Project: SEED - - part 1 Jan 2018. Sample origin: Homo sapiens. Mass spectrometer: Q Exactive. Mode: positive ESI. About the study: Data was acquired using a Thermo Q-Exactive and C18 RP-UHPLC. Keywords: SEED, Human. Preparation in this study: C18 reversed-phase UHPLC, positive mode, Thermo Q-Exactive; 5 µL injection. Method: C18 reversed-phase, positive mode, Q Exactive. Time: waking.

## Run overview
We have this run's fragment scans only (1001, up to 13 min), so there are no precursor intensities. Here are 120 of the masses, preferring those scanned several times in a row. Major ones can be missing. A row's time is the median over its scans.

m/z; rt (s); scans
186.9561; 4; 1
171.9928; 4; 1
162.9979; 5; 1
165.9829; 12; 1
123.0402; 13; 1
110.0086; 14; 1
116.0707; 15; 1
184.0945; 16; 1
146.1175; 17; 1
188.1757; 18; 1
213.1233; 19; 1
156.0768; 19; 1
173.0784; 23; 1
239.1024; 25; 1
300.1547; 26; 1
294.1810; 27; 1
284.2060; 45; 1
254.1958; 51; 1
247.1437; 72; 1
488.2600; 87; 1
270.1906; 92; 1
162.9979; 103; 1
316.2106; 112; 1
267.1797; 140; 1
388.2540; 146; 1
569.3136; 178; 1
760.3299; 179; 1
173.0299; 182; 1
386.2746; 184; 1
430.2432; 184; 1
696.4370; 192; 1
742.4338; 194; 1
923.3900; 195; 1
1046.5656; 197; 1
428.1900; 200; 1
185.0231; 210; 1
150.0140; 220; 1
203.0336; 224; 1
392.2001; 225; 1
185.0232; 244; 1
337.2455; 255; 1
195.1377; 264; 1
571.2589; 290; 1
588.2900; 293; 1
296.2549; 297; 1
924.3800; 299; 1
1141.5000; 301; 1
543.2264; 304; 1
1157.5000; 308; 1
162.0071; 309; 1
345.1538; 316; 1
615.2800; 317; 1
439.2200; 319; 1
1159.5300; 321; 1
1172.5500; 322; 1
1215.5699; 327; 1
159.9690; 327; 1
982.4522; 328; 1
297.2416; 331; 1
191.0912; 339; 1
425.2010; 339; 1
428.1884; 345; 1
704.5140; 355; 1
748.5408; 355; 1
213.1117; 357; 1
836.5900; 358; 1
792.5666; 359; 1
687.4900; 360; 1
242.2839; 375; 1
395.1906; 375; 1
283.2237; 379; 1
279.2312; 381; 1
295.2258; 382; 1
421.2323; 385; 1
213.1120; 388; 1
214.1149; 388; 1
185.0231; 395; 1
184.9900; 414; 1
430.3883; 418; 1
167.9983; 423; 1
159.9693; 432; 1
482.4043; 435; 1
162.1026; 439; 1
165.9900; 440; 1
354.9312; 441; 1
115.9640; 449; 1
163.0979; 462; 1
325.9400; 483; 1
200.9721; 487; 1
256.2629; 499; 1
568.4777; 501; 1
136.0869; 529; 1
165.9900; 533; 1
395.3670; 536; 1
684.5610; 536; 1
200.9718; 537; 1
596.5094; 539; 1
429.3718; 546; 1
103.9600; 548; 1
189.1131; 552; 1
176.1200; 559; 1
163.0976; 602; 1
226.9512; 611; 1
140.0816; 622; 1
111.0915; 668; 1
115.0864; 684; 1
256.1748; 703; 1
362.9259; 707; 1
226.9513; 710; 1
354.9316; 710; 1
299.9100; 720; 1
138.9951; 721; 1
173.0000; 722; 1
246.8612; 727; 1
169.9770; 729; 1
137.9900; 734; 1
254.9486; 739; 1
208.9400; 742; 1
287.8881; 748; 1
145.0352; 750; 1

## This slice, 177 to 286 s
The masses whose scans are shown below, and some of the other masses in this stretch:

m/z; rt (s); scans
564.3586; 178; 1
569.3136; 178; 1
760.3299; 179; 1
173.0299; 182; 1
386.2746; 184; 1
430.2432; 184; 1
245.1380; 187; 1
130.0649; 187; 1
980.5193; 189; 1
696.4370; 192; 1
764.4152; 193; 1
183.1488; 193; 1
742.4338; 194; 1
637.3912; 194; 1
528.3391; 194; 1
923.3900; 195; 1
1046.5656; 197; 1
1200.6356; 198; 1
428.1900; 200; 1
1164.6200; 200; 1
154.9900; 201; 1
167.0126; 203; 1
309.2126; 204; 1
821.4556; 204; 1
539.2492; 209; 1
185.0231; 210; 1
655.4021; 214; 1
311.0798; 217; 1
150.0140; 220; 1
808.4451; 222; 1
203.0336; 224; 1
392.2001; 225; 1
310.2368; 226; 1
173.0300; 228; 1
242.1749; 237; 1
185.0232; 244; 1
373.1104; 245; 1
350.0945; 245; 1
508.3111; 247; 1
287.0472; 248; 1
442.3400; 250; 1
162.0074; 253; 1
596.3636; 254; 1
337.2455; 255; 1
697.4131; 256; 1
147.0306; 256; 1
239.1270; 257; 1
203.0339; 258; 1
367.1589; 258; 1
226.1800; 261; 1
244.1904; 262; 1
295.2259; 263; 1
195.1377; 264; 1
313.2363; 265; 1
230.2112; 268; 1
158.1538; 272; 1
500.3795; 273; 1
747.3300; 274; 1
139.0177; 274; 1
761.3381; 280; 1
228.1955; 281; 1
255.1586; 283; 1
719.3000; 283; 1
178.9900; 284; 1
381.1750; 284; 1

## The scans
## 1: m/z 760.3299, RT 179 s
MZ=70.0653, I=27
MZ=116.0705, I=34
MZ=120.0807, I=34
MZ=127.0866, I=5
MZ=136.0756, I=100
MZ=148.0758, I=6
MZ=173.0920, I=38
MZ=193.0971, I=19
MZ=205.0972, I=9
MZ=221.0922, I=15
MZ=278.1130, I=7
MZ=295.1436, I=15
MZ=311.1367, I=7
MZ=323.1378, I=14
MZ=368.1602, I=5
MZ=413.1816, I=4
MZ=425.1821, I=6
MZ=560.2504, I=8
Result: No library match. No formula scored well. Fragments with one fitting formula: 173.0920 C7H13N2O3+, 127.0866 C6H11N2O+, 120.0807 C8H10N+, 116.0705 C5H10NO2+, 70.0653 C4H8N+.

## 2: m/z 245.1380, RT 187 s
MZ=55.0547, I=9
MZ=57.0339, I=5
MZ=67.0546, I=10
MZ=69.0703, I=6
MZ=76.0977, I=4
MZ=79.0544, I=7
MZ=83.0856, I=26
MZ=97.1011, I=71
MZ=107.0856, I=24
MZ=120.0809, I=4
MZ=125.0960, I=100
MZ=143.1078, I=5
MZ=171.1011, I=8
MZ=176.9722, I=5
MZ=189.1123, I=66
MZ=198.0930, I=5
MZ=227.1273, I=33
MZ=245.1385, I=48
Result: Composition C12H21O5+; not identified further.
Assigned peaks: m/z 55.0547 C4H7+; m/z 57.0339 C3H5O+; m/z 67.0546 C5H7+; m/z 69.0703 C5H9+; m/z 79.0544 C6H7+; m/z 83.0856 C6H11+; m/z 97.1011 C7H13+; m/z 107.0856 C8H11+; m/z 125.0960 C8H13O+; m/z 171.1011 C9H15O3+; m/z 189.1123 C9H17O4+; m/z 227.1273 C12H19O4+; m/z 245.1385 C12H21O5+ precursor

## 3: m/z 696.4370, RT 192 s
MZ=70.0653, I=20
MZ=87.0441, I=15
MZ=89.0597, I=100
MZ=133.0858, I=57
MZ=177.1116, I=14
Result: [M+NH4]+ of C30H62O16, probably HO-PEG15-OH, OCCOCCOCCOCCOCCOCCOCCOCCOCCOCCOCCOCCOCCOCCOCCO. Likely class: Organooxygen compounds.
Ranked candidates for C30H62O16 [M+NH4]+: HO-PEG15-OH, OCCOCCOCCOCCOCCOCCOCCOCCOCCOCCOCCOCCOCCOCCOCCO, p=0.88; other, p=0.12
Assigned peaks: m/z 87.0441 C4H7O2+; m/z 89.0597 C4H9O2+ (piece *CCOCCO); m/z 133.0858 C6H13O3+ (piece *CCOCCOCCO); m/z 177.1116 C8H17O4+ (piece *CCOCCOCCOCCO)

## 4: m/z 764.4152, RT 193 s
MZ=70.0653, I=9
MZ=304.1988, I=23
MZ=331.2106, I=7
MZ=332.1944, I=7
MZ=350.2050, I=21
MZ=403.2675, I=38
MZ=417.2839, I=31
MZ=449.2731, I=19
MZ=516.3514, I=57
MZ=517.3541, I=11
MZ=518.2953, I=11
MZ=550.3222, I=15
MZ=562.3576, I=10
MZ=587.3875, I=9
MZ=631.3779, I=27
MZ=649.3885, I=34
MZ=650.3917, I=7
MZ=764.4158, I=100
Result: C34H59N7NaO11+; most likely C34H59N7O11 as [M+Na]+. No structure assigned.
Assigned peaks: m/z 70.0653 C4H8N+; m/z 764.4158 C34H59N7NaO11+ precursor

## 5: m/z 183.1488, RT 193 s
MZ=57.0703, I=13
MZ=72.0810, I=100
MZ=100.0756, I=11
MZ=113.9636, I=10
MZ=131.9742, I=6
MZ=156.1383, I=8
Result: Composition C10H19N2O+; not identified further.
Assigned peaks: m/z 57.0703 C4H9+; m/z 72.0810 C4H10N+; m/z 100.0756 C5H10NO+; m/z 156.1383 C9H18NO+

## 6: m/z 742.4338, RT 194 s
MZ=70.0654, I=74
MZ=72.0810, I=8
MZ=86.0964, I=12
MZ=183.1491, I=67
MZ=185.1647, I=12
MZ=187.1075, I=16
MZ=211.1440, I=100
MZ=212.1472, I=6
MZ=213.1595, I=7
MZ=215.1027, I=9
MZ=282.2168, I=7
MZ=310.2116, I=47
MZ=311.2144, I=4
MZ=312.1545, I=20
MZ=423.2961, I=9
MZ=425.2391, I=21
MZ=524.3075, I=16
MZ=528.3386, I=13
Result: Comes out with scan 4, and the two masses fit one molecule, C34H59N7O11, as [M+Na]+ there and [M+H]+ here. The ion is then C34H60N7O11+.
Assigned peaks: m/z 70.0654 C4H8N+; m/z 72.0810 C4H10N+; m/z 86.0964 C5H12N+; m/z 183.1491 C10H19N2O+; m/z 185.1647 C10H21N2O+; m/z 187.1075 C8H15N2O3+; m/z 211.1440 C11H19N2O2+; m/z 213.1595 C11H21N2O2+; m/z 282.2168 C15H28N3O2+; m/z 310.2116 C16H28N3O3+; m/z 312.1545 C14H22N3O5+

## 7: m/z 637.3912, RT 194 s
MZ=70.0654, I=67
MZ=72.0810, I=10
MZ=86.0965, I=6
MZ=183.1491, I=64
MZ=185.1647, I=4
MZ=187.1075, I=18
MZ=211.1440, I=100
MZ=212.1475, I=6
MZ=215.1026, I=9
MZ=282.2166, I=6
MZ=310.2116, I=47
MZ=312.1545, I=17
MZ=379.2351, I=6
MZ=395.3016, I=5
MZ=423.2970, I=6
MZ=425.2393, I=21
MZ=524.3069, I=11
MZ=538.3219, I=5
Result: C31H53N6O8+; most likely C31H52N6O8 as [M+H]+. No structure assigned.
Assigned peaks: m/z 70.0654 C4H8N+; m/z 72.0810 C4H10N+; m/z 86.0965 C5H12N+; m/z 183.1491 C10H19N2O+; m/z 187.1075 C8H15N2O3+; m/z 211.1440 C11H19N2O2+; m/z 215.1026 C9H15N2O4+; m/z 282.2166 C15H28N3O2+; m/z 310.2116 C16H28N3O3+; m/z 312.1545 C14H22N3O5+; m/z 425.2393 C20H33N4O6+; m/z 524.3069 C25H42N5O7+; m/z 538.3219 C26H44N5O7+

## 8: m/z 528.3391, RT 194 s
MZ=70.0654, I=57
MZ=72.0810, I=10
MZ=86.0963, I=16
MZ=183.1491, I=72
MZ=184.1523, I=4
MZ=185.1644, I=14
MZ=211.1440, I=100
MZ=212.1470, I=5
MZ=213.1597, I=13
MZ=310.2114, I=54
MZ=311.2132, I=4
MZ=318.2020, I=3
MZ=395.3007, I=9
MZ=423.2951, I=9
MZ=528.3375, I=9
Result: C25H46N5O7+; most likely C25H45N5O7 as [M+H]+. No structure assigned. Likely class: Polypeptides.
Assigned peaks: m/z 70.0654 C4H8N+; m/z 72.0810 C4H10N+; m/z 86.0963 C5H12N+; m/z 183.1491 C10H19N2O+; m/z 185.1644 C10H21N2O+; m/z 211.1440 C11H19N2O2+; m/z 213.1597 C11H21N2O2+; m/z 310.2114 C16H28N3O3+; m/z 423.2951 C22H39N4O4+; m/z 528.3375 C25H46N5O7+ precursor

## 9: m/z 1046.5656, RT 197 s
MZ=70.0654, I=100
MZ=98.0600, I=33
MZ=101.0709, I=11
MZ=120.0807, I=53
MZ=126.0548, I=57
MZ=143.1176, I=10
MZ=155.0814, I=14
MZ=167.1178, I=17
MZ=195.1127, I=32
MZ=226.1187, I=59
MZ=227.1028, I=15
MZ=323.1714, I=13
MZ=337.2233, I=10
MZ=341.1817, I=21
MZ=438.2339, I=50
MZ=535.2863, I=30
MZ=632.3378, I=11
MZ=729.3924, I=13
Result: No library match. No formula scored well. Fragments with one fitting formula: 120.0807 C8H10N+, 101.0709 C4H9N2O+, 70.0654 C4H8N+.

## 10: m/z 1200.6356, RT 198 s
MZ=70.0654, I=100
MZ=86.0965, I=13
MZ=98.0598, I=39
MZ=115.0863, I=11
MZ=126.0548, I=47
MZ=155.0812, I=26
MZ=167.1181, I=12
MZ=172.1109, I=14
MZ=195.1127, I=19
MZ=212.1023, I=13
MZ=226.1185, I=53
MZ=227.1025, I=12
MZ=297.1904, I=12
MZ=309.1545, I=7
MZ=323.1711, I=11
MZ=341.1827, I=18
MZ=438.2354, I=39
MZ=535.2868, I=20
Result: Tentative composition C59H86N13O14+.
Assigned peaks: m/z 70.0654 C4H8N+; m/z 86.0965 C5H12N+; m/z 98.0598 C5H8NO+; m/z 115.0863 C5H11N2O+; m/z 126.0548 C6H8NO2+; m/z 155.0812 C7H11N2O2+; m/z 167.1181 C9H15N2O+; m/z 195.1127 C10H15N2O2+; m/z 212.1023 C9H14N3O3+; m/z 226.1185 C10H16N3O3+; m/z 227.1025 C10H15N2O4+

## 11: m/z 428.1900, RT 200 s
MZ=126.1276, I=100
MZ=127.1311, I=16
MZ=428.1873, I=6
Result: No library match. Ranked ion formulas (unconfirmed): C20H30NO9+, score 0.21. Fragments with one fitting formula: 126.1276 C8H16N+.

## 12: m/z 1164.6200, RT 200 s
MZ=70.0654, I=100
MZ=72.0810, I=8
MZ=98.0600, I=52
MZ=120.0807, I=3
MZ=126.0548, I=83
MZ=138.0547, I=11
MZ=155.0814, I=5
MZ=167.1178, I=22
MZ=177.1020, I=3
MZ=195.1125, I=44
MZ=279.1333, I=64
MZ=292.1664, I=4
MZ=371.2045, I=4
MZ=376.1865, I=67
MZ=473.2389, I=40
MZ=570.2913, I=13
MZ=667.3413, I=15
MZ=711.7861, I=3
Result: Likely Antamanide, CC1NC(=O)C2CCCN2C(=O)C2CCCN2C(=O)C(C(C)C)NC(=O)C(Cc2ccccc2)NC(=O)C(Cc2ccccc2)NC(=O)C2CCCN2C(=O)C2CCCN2C(=O)C(Cc2ccccc2)NC(=O)C(Cc2ccccc2)NC1=O or a close isomer (C64H78N10O10, [M+NH4]+).
Assigned peaks: m/z 70.0654 C4H8N+; m/z 72.0810 C4H10N+; m/z 98.0600 C5H8NO+; m/z 126.0548 C6H8NO2+; m/z 138.0547 C7H8NO2+; m/z 155.0814 C7H11N2O2+; m/z 167.1178 C9H15N2O+; m/z 195.1125 C10H15N2O2+; m/z 279.1333 C14H19N2O4+

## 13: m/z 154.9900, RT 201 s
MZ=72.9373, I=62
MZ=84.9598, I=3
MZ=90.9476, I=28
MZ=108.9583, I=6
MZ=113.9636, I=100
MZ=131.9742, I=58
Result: Reads as inorganic or metal-containing ion.

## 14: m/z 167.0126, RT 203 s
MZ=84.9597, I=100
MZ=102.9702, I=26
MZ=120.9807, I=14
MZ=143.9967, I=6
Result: Reads as inorganic or metal-containing ion.

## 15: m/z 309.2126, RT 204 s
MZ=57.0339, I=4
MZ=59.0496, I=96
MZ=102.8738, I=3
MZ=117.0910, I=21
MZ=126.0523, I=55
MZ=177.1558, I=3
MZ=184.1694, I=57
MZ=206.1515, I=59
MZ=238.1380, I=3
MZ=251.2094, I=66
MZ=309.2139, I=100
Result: Tentatively carboxymethyl-dimethyl-[3-(octanoylamino)propyl]azanium, CCCCCCCC(=O)NCCC[N+](C)(C)CC(=O)[O-] (C15H30N2O3, [M+Na]+). A better scan would help confirm this.
Ranked candidates for C15H30N2O3 [M+Na]+: carboxymethyl-dimethyl-[3-(octanoylamino)propyl]azanium, CCCCCCCC(=O)NCCC[N+](C)(C)CC(=O)[O-], p=0.54; other, p=0.46
Assigned peaks: m/z 59.0496 C3H7O+; m/z 117.0910 C6H13O2+; m/z 126.0523 C4H9NNaO2+; m/z 184.1694 C11H22NO+; m/z 206.1515 C11H21NNaO+; m/z 251.2094 C13H28N2NaO+; m/z 309.2139 C15H30N2NaO3+ precursor

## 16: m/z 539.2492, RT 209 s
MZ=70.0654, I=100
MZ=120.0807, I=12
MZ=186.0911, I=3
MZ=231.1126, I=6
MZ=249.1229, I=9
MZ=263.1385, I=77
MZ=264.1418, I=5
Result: Composition C28H35N4O7+; not identified further.
Assigned peaks: m/z 70.0654 C4H8N+; m/z 120.0807 C8H10N+; m/z 231.1126 C13H15N2O2+; m/z 249.1229 C13H17N2O3+; m/z 263.1385 C14H19N2O3+

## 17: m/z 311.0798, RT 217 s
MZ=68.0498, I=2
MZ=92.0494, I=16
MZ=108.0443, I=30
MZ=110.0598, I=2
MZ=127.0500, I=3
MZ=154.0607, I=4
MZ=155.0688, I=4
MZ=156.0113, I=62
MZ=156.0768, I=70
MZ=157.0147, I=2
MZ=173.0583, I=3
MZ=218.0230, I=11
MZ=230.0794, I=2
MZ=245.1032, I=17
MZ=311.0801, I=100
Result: C12H14N4O4S, seen as [M+H]+. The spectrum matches Sulfadimethoxine, COc1cc(NS(=O)(=O)c2ccc(N)cc2)nc(OC)n1 (MSI level 2). Alternative with the same formula: Sulfadoxine (COc1ncnc(NS(=O)(=O)c2ccc(N)cc2)c1OC).
Assigned peaks: m/z 92.0494 C6H6N+; m/z 108.0443 C6H6NO+; m/z 110.0598 C6H8NO+; m/z 127.0500 C5H7N2O2+; m/z 154.0607 C6H8N3O2+; m/z 156.0113 C6H6NO2S+; m/z 156.0768 C6H10N3O2+; m/z 218.0230 C6H8N3O4S+; m/z 245.1032 C12H13N4O2+; m/z 311.0801 C12H15N4O4S+ precursor

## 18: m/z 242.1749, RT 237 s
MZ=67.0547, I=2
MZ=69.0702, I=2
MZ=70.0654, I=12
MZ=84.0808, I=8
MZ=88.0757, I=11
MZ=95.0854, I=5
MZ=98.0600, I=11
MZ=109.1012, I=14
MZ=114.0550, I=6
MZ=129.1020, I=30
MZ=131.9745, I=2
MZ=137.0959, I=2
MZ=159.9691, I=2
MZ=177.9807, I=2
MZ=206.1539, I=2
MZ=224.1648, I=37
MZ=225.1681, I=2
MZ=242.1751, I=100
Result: Composition C13H24NO3+; not identified further.
Assigned peaks: m/z 67.0547 C5H7+; m/z 69.0702 C5H9+; m/z 70.0654 C4H8N+; m/z 84.0808 C5H10N+; m/z 88.0757 C4H10NO+; m/z 95.0854 C7H11+; m/z 98.0600 C5H8NO+; m/z 109.1012 C8H13+; m/z 114.0550 C5H8NO2+; m/z 137.0959 C9H13O+; m/z 206.1539 C13H20NO+; m/z 224.1648 C13H22NO2+; m/z 242.1751 C13H24NO3+ precursor

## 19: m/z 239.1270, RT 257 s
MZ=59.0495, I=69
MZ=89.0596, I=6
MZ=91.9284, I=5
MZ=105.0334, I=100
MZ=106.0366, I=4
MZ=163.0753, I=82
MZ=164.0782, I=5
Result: C13H19O4+; most likely C13H18O4 as [M+H]+. No structure assigned.
Ranked candidates for C13H18O4 [M+H]+: 2-[2-(2-methoxyethoxy)ethoxy]-1-phenylethanone, COCCOCCOCC(=O)c1ccccc1, p=0.14; 1-(2-hydroxypropoxy)propan-2-yl benzoate, CC(O)COCC(C)OC(=O)c1ccccc1, p=0.09; other, p=0.77
Assigned peaks: m/z 59.0495 C3H7O+; m/z 89.0596 C4H9O2+; m/z 105.0334 C7H5O+; m/z 163.0753 C10H11O2+

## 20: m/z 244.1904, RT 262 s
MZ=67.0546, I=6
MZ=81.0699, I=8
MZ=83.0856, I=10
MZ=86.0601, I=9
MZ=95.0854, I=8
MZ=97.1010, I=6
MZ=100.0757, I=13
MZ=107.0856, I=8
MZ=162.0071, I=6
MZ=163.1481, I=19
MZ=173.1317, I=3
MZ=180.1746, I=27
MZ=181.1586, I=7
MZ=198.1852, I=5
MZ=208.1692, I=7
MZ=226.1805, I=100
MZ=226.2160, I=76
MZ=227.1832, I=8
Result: C13H26NO3+; most likely C13H25NO3 as [M+H]+. No structure assigned.
Ranked candidates for C13H25NO3 [M+H]+: 13-amino-13-oxotridecanoic acid, NC(=O)CCCCCCCCCCCC(=O)O (in silico), p=0.09; N-Undecanoylglycine, CCCCCCCCCCC(=O)NCC(=O)O, p=0.05; other, p=0.86
Assigned peaks: m/z 67.0546 C5H7+; m/z 81.0699 C6H9+; m/z 83.0856 C6H11+; m/z 86.0601 C4H8NO+; m/z 95.0854 C7H11+; m/z 97.1010 C7H13+; m/z 100.0757 C5H10NO+; m/z 107.0856 C8H11+; m/z 163.1481 C12H19+; m/z 180.1746 C12H22N+; m/z 181.1586 C12H21O+; m/z 198.1852 C12H24NO+; m/z 208.1692 C13H22NO+; m/z 226.1805 C13H24NO2+

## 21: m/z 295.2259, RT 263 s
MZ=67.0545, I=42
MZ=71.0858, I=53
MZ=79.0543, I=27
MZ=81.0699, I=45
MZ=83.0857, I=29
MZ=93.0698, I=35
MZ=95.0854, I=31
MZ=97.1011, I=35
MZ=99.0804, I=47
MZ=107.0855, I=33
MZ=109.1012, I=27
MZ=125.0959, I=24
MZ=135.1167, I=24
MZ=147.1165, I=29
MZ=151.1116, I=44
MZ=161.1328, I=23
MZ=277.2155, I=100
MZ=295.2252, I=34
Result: Composition C18H31O3+; not identified further.
Assigned peaks: m/z 67.0545 C5H7+; m/z 71.0858 C5H11+; m/z 79.0543 C6H7+; m/z 81.0699 C6H9+; m/z 83.0857 C6H11+; m/z 93.0698 C7H9+; m/z 95.0854 C7H11+; m/z 97.1011 C7H13+; m/z 99.0804 C6H11O+; m/z 107.0855 C8H11+; m/z 109.1012 C8H13+; m/z 125.0959 C8H13O+; m/z 135.1167 C10H15+; m/z 147.1165 C11H15+; m/z 151.1116 C10H15O+; m/z 161.1328 C12H17+; m/z 277.2155 C18H29O2+; m/z 295.2252 C18H31O3+ precursor

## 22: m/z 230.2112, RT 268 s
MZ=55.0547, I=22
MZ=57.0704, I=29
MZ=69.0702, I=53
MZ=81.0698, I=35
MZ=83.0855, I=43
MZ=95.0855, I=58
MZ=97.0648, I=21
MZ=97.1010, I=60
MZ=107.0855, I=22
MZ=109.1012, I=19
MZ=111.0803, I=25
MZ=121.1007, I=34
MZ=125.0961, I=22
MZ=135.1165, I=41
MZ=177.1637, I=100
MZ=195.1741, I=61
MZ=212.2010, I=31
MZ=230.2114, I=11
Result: C13H28NO2+; most likely C13H27NO2 as [M+H]+. No structure assigned.
Ranked candidates for C13H27NO2 [M+H]+: NC(=O)CCCCCCCCCCCCO (in silico), p=0.07; 13-amino-tridecanoic acid, NCCCCCCCCCCCCC(=O)O, p=0.05; 12-aminotridecanoic acid, CC(N)CCCCCCCCCCC(=O)O, p=0.05; other, p=0.83
Assigned peaks: m/z 55.0547 C4H7+; m/z 57.0704 C4H9+; m/z 69.0702 C5H9+; m/z 81.0698 C6H9+; m/z 83.0855 C6H11+; m/z 95.0855 C7H11+; m/z 97.0648 C6H9O+; m/z 97.1010 C7H13+; m/z 107.0855 C8H11+; m/z 109.1012 C8H13+; m/z 111.0803 C7H11O+; m/z 121.1007 C9H13+; m/z 125.0961 C8H13O+; m/z 135.1165 C10H15+; m/z 177.1637 C13H21+; m/z 195.1741 C13H23O+; m/z 212.2010 C13H26NO+; m/z 230.2114 C13H28NO2+ precursor

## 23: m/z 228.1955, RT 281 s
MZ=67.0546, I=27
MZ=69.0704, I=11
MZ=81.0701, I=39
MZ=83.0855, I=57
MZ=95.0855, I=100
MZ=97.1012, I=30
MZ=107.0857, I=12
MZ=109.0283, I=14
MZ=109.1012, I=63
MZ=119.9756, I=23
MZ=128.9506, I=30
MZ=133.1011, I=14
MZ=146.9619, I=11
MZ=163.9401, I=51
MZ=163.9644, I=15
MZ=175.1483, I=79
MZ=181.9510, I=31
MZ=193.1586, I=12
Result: Composition C13H26NO2+; not identified further.
Assigned peaks: m/z 67.0546 C5H7+; m/z 69.0704 C5H9+; m/z 81.0701 C6H9+; m/z 83.0855 C6H11+; m/z 95.0855 C7H11+; m/z 97.1012 C7H13+; m/z 107.0857 C8H11+; m/z 109.1012 C8H13+; m/z 133.1011 C10H13+; m/z 175.1483 C13H19+; m/z 193.1586 C13H21O+

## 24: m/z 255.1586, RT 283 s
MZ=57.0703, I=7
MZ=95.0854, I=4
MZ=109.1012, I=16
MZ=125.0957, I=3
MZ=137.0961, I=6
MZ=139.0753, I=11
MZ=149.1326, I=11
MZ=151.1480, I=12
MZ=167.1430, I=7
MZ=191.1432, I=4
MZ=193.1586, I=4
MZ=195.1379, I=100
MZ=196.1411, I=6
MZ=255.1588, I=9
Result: C14H23O4+; most likely C14H22O4 as [M+H]+. No structure assigned.
Assigned peaks: m/z 57.0703 C4H9+; m/z 95.0854 C7H11+; m/z 109.1012 C8H13+; m/z 137.0961 C9H13O+; m/z 139.0753 C8H11O2+; m/z 149.1326 C11H17+; m/z 151.1480 C11H19+; m/z 167.1430 C11H19O+; m/z 193.1586 C13H21O+; m/z 195.1379 C12H19O2+; m/z 255.1588 C14H23O4+ precursor

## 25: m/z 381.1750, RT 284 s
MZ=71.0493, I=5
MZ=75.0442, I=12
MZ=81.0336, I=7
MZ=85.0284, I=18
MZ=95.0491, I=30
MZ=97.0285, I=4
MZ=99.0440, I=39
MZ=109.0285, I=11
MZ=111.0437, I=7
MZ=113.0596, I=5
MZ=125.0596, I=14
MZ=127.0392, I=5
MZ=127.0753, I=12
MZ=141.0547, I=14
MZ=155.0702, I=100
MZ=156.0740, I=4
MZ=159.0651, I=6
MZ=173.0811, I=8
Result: Composition C16H29O10+; not identified further.
Assigned peaks: m/z 71.0493 C4H7O+; m/z 75.0442 C3H7O2+; m/z 81.0336 C5H5O+; m/z 85.0284 C4H5O2+; m/z 95.0491 C6H7O+; m/z 99.0440 C5H7O2+; m/z 109.0285 C6H5O2+; m/z 111.0437 C6H7O2+; m/z 113.0596 C6H9O2+; m/z 125.0596 C7H9O2+; m/z 127.0392 C6H7O3+; m/z 127.0753 C7H11O2+; m/z 141.0547 C7H9O3+; m/z 155.0702 C8H11O3+; m/z 159.0651 C7H11O4+; m/z 173.0811 C8H13O4+

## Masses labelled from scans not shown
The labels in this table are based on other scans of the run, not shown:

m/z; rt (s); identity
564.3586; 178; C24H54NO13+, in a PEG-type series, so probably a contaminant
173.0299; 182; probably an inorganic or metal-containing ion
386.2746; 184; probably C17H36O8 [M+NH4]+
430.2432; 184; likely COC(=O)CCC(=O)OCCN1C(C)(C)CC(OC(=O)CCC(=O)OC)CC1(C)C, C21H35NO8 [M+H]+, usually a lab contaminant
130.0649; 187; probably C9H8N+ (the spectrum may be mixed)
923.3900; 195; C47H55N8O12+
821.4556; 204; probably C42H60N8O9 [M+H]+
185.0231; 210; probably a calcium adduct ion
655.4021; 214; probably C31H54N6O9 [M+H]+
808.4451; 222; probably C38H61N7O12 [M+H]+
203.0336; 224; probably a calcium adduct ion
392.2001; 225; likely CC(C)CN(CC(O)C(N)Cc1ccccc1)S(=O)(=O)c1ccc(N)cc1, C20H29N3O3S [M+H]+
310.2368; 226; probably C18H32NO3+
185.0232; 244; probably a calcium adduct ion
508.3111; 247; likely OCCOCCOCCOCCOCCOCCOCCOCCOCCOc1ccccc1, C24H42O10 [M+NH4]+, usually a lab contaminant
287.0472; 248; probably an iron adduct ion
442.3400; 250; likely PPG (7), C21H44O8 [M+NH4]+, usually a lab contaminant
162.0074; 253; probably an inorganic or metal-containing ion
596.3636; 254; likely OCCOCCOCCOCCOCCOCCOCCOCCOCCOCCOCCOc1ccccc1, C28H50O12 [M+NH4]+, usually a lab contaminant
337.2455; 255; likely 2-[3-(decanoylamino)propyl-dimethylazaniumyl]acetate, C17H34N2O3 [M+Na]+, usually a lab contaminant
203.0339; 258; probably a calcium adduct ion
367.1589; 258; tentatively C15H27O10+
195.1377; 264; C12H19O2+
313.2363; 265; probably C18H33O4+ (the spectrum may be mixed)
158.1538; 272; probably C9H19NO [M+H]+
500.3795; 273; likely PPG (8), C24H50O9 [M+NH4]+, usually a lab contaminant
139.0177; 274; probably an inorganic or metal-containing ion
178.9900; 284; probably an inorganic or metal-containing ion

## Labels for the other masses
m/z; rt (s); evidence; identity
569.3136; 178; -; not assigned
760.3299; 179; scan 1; not assigned
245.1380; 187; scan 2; C12H21O5+
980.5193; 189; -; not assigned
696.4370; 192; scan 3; likely HO-PEG15-OH, C30H62O16 [M+NH4]+, usually a lab contaminant
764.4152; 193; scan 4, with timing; probably [M+Na]+ of the molecule that gives 742.4338 (C34H59N7O11)
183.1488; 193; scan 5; C10H19N2O+
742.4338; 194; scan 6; probably C34H59N7O11 [M+H]+
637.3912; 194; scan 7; probably C31H52N6O8 [M+H]+
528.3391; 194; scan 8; probably C25H45N5O7 [M+H]+
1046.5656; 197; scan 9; not assigned
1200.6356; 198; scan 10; tentatively C59H86N13O14+
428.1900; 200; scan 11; not assigned
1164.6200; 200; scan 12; likely Antamanide or an isomer, C64H78N10O10 [M+NH4]+
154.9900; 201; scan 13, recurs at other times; probably an inorganic or metal-containing ion (perhaps background, or a peak's tail)
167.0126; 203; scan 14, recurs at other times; probably an inorganic or metal-containing ion (perhaps background, or a peak's tail)
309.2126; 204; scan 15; tentatively carboxymethyl-dimethyl-[3-(octanoylamino)propyl]azanium, C15H30N2O3 [M+Na]+, usually a lab contaminant
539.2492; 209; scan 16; C28H35N4O7+
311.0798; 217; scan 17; putatively Sulfadimethoxine or an isomer, C12H14N4O4S [M+H]+, often an added standard
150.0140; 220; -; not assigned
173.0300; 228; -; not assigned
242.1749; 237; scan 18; C13H24NO3+
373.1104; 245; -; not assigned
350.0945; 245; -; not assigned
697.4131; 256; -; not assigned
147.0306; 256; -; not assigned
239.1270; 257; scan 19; probably C13H18O4 [M+H]+
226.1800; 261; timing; probably [M+H-H2O]+ of the molecule that gives 244.1904 (C13H25NO3)
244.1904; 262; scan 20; probably C13H25NO3 [M+H]+
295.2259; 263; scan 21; C18H31O3+
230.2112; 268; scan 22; probably C13H27NO2 [M+H]+
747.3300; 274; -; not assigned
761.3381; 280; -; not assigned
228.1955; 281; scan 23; C13H26NO2+
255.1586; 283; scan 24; probably C14H22O4 [M+H]+
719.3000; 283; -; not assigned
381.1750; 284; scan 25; C16H29O10+

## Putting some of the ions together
- At 194 s, 2 masses probably come from one molecule, C34H59N7O11: 742.4338 [M+H]+ and 764.4152 [M+Na]+.
- At 262 s, 2 masses probably come from one molecule, C13H25NO3: 244.1904 [M+H]+ and 226.1800 [M+H-H2O]+.